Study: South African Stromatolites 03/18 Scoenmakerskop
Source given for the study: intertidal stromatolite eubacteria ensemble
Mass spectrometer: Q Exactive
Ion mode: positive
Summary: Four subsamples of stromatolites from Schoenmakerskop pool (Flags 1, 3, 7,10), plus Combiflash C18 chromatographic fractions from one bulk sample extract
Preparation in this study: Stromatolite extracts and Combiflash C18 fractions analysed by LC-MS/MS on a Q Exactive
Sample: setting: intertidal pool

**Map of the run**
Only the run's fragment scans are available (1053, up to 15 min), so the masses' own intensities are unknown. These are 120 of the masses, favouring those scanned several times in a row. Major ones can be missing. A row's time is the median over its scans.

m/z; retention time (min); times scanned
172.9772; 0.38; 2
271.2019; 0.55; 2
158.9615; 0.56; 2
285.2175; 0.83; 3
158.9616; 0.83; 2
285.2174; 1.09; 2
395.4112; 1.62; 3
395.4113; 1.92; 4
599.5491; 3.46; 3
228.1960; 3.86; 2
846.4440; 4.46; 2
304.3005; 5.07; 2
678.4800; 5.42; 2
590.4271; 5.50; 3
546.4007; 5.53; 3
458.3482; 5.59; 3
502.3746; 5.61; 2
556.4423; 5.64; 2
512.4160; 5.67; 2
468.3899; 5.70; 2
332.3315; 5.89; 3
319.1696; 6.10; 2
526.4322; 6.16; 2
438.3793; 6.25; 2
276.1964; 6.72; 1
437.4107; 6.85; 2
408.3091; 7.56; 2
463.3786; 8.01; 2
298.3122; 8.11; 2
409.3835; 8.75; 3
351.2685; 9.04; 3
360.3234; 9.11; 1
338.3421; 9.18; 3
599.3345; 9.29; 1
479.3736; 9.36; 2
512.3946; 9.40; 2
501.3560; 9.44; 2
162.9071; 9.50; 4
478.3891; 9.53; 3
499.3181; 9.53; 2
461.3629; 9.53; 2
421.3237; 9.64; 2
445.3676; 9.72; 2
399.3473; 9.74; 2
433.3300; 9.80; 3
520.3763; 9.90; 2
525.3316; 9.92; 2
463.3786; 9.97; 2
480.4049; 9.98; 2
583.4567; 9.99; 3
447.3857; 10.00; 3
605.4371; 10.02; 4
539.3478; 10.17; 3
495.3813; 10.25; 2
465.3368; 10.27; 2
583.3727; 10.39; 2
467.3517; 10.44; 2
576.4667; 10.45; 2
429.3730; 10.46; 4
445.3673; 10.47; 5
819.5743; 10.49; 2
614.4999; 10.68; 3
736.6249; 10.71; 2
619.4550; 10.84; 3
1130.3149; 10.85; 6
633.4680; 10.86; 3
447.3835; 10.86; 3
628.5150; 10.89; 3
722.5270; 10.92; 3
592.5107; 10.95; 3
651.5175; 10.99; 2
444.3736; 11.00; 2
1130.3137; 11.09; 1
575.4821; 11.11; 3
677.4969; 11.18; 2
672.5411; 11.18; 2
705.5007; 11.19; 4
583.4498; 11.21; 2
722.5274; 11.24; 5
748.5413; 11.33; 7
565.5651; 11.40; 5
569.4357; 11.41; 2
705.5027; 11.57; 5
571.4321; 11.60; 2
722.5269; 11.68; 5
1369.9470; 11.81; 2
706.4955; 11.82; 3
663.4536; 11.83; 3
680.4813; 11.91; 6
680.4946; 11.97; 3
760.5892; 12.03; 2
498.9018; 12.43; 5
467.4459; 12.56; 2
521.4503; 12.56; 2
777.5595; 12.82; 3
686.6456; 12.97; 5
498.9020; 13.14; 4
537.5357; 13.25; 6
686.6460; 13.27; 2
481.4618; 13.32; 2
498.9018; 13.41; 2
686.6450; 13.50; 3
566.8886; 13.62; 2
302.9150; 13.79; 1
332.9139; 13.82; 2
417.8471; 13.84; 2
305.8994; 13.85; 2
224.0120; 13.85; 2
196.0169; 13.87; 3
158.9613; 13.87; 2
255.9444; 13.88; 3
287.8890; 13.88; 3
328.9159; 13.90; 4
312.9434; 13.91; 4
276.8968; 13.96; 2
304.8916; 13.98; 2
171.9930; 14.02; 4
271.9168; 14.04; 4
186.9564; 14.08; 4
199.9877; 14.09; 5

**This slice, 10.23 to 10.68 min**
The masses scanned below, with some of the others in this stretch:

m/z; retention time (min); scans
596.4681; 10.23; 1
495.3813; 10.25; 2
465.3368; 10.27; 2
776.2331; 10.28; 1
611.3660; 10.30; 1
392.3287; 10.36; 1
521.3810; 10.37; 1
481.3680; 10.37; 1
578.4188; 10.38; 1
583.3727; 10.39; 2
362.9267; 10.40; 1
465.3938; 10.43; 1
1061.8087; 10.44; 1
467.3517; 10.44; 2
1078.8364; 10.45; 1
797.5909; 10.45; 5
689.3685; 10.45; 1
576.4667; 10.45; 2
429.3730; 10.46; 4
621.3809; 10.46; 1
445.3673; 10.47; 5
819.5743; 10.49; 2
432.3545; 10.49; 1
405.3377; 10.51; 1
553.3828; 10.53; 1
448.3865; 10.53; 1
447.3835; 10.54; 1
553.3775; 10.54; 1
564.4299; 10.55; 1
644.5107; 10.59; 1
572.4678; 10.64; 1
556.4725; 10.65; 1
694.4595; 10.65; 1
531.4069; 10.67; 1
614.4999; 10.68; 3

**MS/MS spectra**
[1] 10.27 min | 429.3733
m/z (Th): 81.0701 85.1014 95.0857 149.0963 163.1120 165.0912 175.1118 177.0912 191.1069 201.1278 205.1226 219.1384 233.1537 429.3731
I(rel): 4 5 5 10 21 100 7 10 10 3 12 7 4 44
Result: Composition C29H49O2+; not identified further. Confidence 0.99. Likely class: Prenol lipids.
Fragment ions: m/z 81.0701 C6H9+ | m/z 85.1014 C6H13+ | m/z 95.0857 C7H11+ | m/z 149.0963 C10H13O+ | m/z 163.1120 C11H15O+ | m/z 165.0912 C10H13O2+ | m/z 175.1118 C12H15O+ | m/z 177.0912 C11H13O2+ | m/z 191.1069 C12H15O2+ | m/z 205.1226 C13H17O2+ | m/z 219.1384 C14H19O2+ | m/z 429.3731 C29H49O2+ (precursor)

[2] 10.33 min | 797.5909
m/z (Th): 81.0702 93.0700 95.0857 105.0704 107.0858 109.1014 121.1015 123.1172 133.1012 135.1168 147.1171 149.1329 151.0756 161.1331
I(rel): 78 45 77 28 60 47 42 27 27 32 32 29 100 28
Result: Composition C45H83NO8P+; not identified further. What was isolated is the M+1 isotope of that ion. Confidence 0.96.

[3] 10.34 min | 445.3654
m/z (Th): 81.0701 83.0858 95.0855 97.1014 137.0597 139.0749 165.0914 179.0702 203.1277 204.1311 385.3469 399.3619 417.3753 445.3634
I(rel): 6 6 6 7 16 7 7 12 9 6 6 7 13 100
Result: By mass alone: 97.1014 C7H13+, 95.0855 C7H11+, 83.0858 C6H11+, 81.0701 C6H9+. No formula scored well. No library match.

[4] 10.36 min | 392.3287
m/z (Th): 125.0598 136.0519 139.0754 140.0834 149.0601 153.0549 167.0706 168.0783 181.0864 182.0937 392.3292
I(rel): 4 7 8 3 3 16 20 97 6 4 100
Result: By mass alone: 153.0549 C8H9O3+. Formula candidates: C21H47NO3P+, score 0.17. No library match.

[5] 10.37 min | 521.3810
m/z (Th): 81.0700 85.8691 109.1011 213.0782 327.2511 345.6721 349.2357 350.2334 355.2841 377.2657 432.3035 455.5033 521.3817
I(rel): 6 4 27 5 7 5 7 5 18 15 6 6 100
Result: C29H54NaO6+; most likely C29H54O6 as [M+Na]+. No structure assigned. Confidence 0.89. Likely class: Glycerolipids.
Fragment ions: m/z 81.0700 C6H9+ | m/z 109.1011 C8H13+ | m/z 327.2511 C17H36NaO4+ | m/z 349.2357 C19H34NaO4+ | m/z 377.2657 C21H38NaO4+ | m/z 521.3817 C29H54NaO6+ (precursor)

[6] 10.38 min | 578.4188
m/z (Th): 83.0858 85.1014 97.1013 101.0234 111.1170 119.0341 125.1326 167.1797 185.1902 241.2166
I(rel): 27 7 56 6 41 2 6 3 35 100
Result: Formula candidates: C30H61NO7P+, score 0.80; C37H56NO4+, score 0.10. If right, neutral C30H60NO7P, [M+H]+. If C30H61NO7P+: assigned ions: 241.2166 C15H29O2+, 185.1902 C12H25O+, 125.1326 C9H17+, 111.1170 C8H15+, 101.0234 C4H5O3+, 97.1013 C7H13+, 85.1014 C6H13+, 83.0858 C6H11+. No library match.

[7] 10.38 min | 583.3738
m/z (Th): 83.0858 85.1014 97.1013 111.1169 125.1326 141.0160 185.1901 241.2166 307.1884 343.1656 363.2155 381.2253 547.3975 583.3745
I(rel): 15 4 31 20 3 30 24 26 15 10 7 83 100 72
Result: Neutral losses: HCl to 547.3975. By mass alone: 111.1169 C8H15+, 97.1013 C7H13+, 83.0858 C6H11+. No formula scored well. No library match.

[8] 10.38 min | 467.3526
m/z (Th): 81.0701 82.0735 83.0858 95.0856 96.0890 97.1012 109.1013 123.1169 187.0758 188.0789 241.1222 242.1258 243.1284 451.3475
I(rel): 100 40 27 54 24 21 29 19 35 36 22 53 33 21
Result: Ion formula probably C31H47O3+. Confidence 0.80.
Fragment ions: m/z 81.0701 C6H9+ | m/z 83.0858 C6H11+ | m/z 95.0856 C7H11+ | m/z 97.1012 C7H13+ | m/z 109.1013 C8H13+ | m/z 123.1169 C9H15+ | m/z 187.0758 C12H11O2+ | m/z 241.1222 C16H17O2+
Candidates for C31H46O3 [M+H]+, with the chance of each: CC(=CCC1=C(C)C(=O)c2ccccc2C1=O)CC(O)CC(C)CCCC(C)CCCC(C)C, p=14% | CC(C)=CCCC(C)=CCC12C(=O)CC(=O)C(CC=C(C)C)(CC(CC=C(C)C)C1(C)C)C2=O, p=13% | CC(C)=CCCC(C)=CCC1CC2(CC=C(C)C)C(=O)CC(=O)C(CC=C(C)C)(C2=O)C1(C)C, p=12% | CC(C)=CCCC(C)=CCC12CC(CC=C(C)C)C(C)(C)C(CC=C(C)C)(C(=O)CC1=O)C2=O, p=8% | other, p=53%

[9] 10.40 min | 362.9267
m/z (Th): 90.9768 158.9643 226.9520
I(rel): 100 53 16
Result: Likely salt cluster ion. Confidence 0.94.

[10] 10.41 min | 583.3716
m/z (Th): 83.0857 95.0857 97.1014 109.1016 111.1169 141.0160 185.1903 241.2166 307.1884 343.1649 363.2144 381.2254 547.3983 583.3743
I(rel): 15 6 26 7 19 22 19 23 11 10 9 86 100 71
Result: By mass alone: 111.1169 C8H15+, 109.1016 C8H13+, 97.1014 C7H13+, 95.0857 C7H11+, 83.0857 C6H11+. No formula scored well. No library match.

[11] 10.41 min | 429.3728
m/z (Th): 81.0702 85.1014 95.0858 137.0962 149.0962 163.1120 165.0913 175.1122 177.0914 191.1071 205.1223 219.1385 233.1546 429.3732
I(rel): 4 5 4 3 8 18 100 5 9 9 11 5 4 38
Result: Composition C29H49O2+; not identified further. Confidence 0.98. Likely class: Prenol lipids.
Fragment ions: m/z 81.0702 C6H9+ | m/z 85.1014 C6H13+ | m/z 95.0858 C7H11+ | m/z 149.0962 C10H13O+ | m/z 163.1120 C11H15O+ | m/z 165.0913 C10H13O2+ | m/z 175.1122 C12H15O+ | m/z 177.0914 C11H13O2+ | m/z 191.1071 C12H15O2+ | m/z 205.1223 C13H17O2+ | m/z 219.1385 C14H19O2+ | m/z 429.3732 C29H49O2+ (precursor)
Candidates for C29H48O2 [M+H]+, with the chance of each: Cc1c(C)c2c(c(C)c1O)CCC(C)(C=CCC(C)CCCC(C)CCCC(C)C)O2, p=26% | other, p=74%

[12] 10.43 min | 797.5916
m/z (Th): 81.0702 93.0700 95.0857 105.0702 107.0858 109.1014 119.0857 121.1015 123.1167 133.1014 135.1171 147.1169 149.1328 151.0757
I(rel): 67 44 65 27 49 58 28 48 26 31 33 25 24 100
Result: By mass alone: 149.1328 C11H17+, 147.1169 C11H15+, 135.1171 C10H15+, 133.1014 C10H13+, 123.1167 C9H15+, 121.1015 C9H13+, 119.0857 C9H11+, 109.1014 C8H13+, 107.0858 C8H11+, 105.0702 C8H9+, 95.0857 C7H11+, 93.0700 C7H9+, 81.0702 C6H9+. No formula scored well. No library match.

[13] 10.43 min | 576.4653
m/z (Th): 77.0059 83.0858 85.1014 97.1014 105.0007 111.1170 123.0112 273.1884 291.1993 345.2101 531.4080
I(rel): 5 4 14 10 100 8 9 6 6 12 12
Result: Composition C32H66NO5S+; not identified further. Confidence 0.96.
Fragment ions: m/z 77.0059 C2H5OS+ | m/z 83.0858 C6H11+ | m/z 85.1014 C6H13+ | m/z 97.1014 C7H13+ | m/z 105.0007 C3H5O2S+ | m/z 111.1170 C8H15+ | m/z 123.0112 C3H7O3S+ | m/z 273.1884 C15H29O2S+ | m/z 291.1993 C15H31O3S+ | m/z 531.4080 C30H59O5S+ (loss of C2H7N)

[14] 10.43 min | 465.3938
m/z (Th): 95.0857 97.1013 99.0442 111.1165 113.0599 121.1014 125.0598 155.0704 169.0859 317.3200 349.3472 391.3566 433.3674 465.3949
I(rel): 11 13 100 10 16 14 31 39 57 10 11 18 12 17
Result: The ion is best explained as C29H53O4+.
Fragment ions: m/z 95.0857 C7H11+ | m/z 97.1013 C7H13+ | m/z 99.0442 C5H7O2+ | m/z 111.1165 C8H15+ | m/z 113.0599 C6H9O2+ | m/z 121.1014 C9H13+ | m/z 125.0598 C7H9O2+ | m/z 155.0704 C8H11O3+ | m/z 169.0859 C9H13O3+ | m/z 317.3200 C23H41+ | m/z 349.3472 C24H45O+ | m/z 391.3566 C26H47O2+ (loss of C3H6O2) | m/z 433.3674 C28H49O3+ (loss of CH4O) | m/z 465.3949 C29H53O4+ (precursor)

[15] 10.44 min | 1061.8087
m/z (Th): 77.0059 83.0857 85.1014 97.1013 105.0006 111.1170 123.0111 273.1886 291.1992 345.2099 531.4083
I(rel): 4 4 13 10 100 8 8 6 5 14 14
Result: Ion formula probably C60H117O10S2+. Confidence 0.58.
Fragment ions: m/z 77.0059 C2H5OS+ | m/z 85.1014 C6H13+ | m/z 97.1013 C7H13+ | m/z 105.0006 C3H5O2S+ | m/z 111.1170 C8H15+ | m/z 123.0111 C3H7O3S+ | m/z 273.1886 C15H29O2S+ | m/z 291.1992 C15H31O3S+ | m/z 345.2099 C18H33O4S+

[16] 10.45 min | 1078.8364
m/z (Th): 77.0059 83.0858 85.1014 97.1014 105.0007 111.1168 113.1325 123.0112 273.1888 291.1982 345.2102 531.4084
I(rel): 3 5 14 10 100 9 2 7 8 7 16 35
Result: [2M+NH4]+ of C30H58O5S; a weak lead is CCCCCCCCCCCCOC(=O)CCSCCC(=O)OCCCCCCC(O)CCCCC or something close to it. Another ion of the same compound would help confirm this. Confidence 0.65.
Fragment ions: m/z 83.0858 C6H11+ | m/z 85.1014 C6H13+ | m/z 97.1014 C7H13+ | m/z 105.0007 C3H5O2S+ | m/z 111.1168 C8H15+ | m/z 123.0112 C3H7O3S+ | m/z 273.1888 C15H29O2S+ | m/z 291.1982 C15H31O3S+ | m/z 345.2102 C18H33O4S+

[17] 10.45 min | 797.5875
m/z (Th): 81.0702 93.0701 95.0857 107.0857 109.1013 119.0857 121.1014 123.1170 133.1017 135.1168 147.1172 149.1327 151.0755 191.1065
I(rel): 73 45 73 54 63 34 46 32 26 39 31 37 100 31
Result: By mass alone: 149.1327 C11H17+, 147.1172 C11H15+, 135.1168 C10H15+, 133.1017 C10H13+, 123.1170 C9H15+, 121.1014 C9H13+, 119.0857 C9H11+, 109.1013 C8H13+, 107.0857 C8H11+, 95.0857 C7H11+, 93.0701 C7H9+, 81.0702 C6H9+. No formula scored well. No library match.

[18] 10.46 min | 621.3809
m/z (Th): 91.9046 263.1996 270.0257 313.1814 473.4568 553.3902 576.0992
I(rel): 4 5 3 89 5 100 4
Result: Formula candidates: C38H53O7+, score 0.20. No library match.

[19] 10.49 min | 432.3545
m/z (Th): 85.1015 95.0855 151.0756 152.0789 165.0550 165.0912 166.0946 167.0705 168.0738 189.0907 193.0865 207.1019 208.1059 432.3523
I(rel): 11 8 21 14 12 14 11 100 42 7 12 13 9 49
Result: By mass alone: 95.0855 C7H11+, 85.1015 C6H13+. No formula scored well. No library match.

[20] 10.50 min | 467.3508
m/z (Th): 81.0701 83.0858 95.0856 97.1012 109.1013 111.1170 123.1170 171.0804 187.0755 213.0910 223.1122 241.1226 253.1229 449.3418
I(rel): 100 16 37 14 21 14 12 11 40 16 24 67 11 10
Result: C31H47O3+; most likely C31H46O3 as [M+H]+. No structure assigned. Confidence 0.75.
Fragment ions: m/z 81.0701 C6H9+ | m/z 83.0858 C6H11+ | m/z 95.0856 C7H11+ | m/z 97.1012 C7H13+ | m/z 109.1013 C8H13+ | m/z 111.1170 C8H15+ | m/z 123.1170 C9H15+ | m/z 171.0804 C12H11O+ | m/z 187.0755 C12H11O2+ | m/z 213.0910 C14H13O2+ | m/z 223.1122 C16H15O+ | m/z 241.1226 C16H17O2+ | m/z 253.1229 C17H17O2+ | m/z 449.3418 C31H45O2+ (loss of H2O)
Candidates for C31H46O3 [M+H]+, with the chance of each: Phytonadione epoxide, (E,2S,3R)-, CC(=CCC12OC1(C)C(=O)c1ccccc1C2=O)CCCC(C)CCCC(C)CCCC(C)C, p=18% | omega-hydroxyphylloquinone, CC(=CCC1=C(C)C(=O)c2ccccc2C1=O)CCCC(C)CCCC(C)CCCC(C)CO, p=9% | CC(=CCC1=C(C)C(=O)c2ccccc2C1=O)CC(O)CC(C)CCCC(C)CCCC(C)C, p=6% | other, p=67%

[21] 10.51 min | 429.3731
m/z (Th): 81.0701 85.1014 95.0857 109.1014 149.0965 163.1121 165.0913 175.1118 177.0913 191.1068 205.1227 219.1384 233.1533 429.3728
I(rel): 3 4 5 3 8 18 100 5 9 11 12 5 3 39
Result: Composition C29H49O2+; not identified further. Confidence 0.99. Likely class: Prenol lipids.
Fragment ions: m/z 95.0857 C7H11+ | m/z 149.0965 C10H13O+ | m/z 163.1121 C11H15O+ | m/z 165.0913 C10H13O2+ | m/z 175.1118 C12H15O+ | m/z 177.0913 C11H13O2+ | m/z 191.1068 C12H15O2+ | m/z 205.1227 C13H17O2+ | m/z 219.1384 C14H19O2+ | m/z 429.3728 C29H49O2+ (precursor)

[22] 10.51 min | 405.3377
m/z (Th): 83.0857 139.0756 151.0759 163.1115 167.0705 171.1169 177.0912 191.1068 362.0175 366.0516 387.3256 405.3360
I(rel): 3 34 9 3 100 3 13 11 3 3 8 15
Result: Formula only (level 4): ion C26H45O3+; adduct uncertain.
Fragment ions: m/z 139.0756 C8H11O2+ | m/z 151.0759 C9H11O2+ | m/z 167.0705 C9H11O3+ | m/z 177.0912 C11H13O2+ | m/z 191.1068 C12H15O2+ | m/z 387.3256 C26H43O2+ (loss of H2O) | m/z 405.3360 C26H45O3+ (precursor)

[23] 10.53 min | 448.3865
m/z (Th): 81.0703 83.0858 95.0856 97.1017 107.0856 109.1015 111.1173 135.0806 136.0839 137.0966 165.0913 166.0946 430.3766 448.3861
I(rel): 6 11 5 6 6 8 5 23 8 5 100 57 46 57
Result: C29H51O3+; most likely C29H50O3 as [M+H]+. No structure assigned. Confidence 0.78. Likely class: Prenol lipids. What was isolated is the M+1 isotope of that ion.

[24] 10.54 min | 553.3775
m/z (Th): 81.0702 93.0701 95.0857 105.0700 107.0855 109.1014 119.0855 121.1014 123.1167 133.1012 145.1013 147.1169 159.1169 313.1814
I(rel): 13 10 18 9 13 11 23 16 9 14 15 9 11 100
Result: By mass alone: 159.1169 C12H15+, 147.1169 C11H15+, 145.1013 C11H13+, 133.1012 C10H13+, 123.1167 C9H15+, 121.1014 C9H13+, 119.0855 C9H11+, 109.1014 C8H13+, 107.0855 C8H11+, 105.0700 C8H9+, 95.0857 C7H11+, 93.0701 C7H9+, 81.0702 C6H9+. No formula scored well. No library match.

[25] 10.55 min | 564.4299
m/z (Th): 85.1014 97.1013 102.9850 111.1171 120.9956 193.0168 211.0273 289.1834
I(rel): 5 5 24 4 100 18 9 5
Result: C30H62NO6S+; most likely C30H58O6S as [M+NH4]+. No structure assigned. Confidence 0.83.
Fragment ions: m/z 85.1014 C6H13+ | m/z 97.1013 C7H13+ | m/z 102.9850 C3H3O2S+ | m/z 120.9956 C3H5O3S+ | m/z 193.0168 C6H9O5S+ | m/z 211.0273 C6H11O6S+ | m/z 289.1834 C15H29O3S+
Candidates for C30H58O6S [M+NH4]+, with the chance of each: Propanoic acid, 3,3'-sulfonylbis-, didodecyl ester, CCCCCCCCCCCCOC(=O)CCS(=O)(=O)CCC(=O)OCCCCCCCCCCCC, p=46% | other, p=54%

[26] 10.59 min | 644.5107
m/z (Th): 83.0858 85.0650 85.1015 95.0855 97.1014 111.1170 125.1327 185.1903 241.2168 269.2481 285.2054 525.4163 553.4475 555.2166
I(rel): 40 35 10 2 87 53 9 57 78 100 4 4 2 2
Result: C36H70NO8+; most likely C36H66O8 as [M+NH4]+. No structure assigned. Confidence 0.98.
Fragment ions: m/z 83.0858 C6H11+ | m/z 85.0650 C5H9O+ | m/z 85.1015 C6H13+ | m/z 97.1014 C7H13+ | m/z 111.1170 C8H15+ | m/z 125.1327 C9H17+ | m/z 185.1903 C12H25O+ | m/z 241.2168 C15H29O2+ | m/z 269.2481 C17H33O2+ | m/z 285.2054 C16H29O4+ | m/z 525.4163 C31H57O6+

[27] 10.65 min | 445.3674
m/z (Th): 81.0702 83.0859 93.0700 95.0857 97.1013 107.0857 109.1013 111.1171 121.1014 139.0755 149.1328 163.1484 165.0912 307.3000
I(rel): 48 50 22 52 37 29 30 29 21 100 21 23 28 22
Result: Composition C29H49O3+; not identified further. Confidence 0.98.
Fragment ions: m/z 81.0702 C6H9+ | m/z 83.0859 C6H11+ | m/z 93.0700 C7H9+ | m/z 95.0857 C7H11+ | m/z 97.1013 C7H13+ | m/z 107.0857 C8H11+ | m/z 109.1013 C8H13+ | m/z 111.1171 C8H15+ | m/z 121.1014 C9H13+ | m/z 139.0755 C8H11O2+ | m/z 149.1328 C11H17+ | m/z 163.1484 C12H19+ | m/z 165.0912 C10H13O2+ | m/z 307.3000 C21H39O+

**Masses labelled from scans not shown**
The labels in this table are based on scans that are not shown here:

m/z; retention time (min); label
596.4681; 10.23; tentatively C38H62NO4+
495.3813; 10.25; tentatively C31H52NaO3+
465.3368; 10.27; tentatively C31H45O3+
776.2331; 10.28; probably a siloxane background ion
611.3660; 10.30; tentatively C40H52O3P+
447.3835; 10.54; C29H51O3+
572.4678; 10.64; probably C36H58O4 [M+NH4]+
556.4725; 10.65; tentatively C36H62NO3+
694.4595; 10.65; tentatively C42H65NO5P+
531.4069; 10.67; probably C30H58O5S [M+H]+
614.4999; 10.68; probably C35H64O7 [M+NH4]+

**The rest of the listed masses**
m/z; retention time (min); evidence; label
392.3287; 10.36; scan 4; no label
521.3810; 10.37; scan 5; probably C29H54O6 [M+Na]+
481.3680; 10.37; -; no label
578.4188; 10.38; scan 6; no label
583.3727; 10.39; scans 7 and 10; no label
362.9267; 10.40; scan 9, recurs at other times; probably a salt cluster ion (perhaps background, or a peak's tail)
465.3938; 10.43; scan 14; C29H53O4+
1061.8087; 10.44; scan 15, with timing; probably [2M+H]+ of the molecule that gives 1078.8364 (tentatively CCCCCCCCCCCCOC(=O)CCSCCC(=O)OCCCCCCC(O)CCCCC or an isomer), usually a lab contaminant
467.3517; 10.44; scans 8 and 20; probably C31H46O3 [M+H]+
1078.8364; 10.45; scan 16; tentatively CCCCCCCCCCCCOC(=O)CCSCCC(=O)OCCCCCCC(O)CCCCC or an isomer, C30H58O5S [2M+NH4]+, usually a lab contaminant
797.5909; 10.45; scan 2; perhaps an isotope peak of C45H83NO8P+
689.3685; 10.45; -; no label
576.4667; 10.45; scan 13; C32H66NO5S+
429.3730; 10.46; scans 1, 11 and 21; C29H49O2+
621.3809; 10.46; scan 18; no label
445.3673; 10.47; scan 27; C29H49O3+
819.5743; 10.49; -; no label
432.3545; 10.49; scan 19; no label
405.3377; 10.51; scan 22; C26H45O3+
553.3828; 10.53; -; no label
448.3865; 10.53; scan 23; perhaps an isotope peak of C29H51O3+
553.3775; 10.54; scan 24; no label
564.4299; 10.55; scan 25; probably C30H58O6S [M+NH4]+
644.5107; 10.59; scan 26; probably C36H66O8 [M+NH4]+

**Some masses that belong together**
- At 10.45 min, 2 masses probably come from one molecule, tentatively CCCCCCCCCCCCOC(=O)CCSCCC(=O)OCCCCCCC(O)CCCCC or an isomer (C30H58O5S), usually a lab contaminant: 1078.8364 [2M+NH4]+ and 1061.8087 [2M+H]+.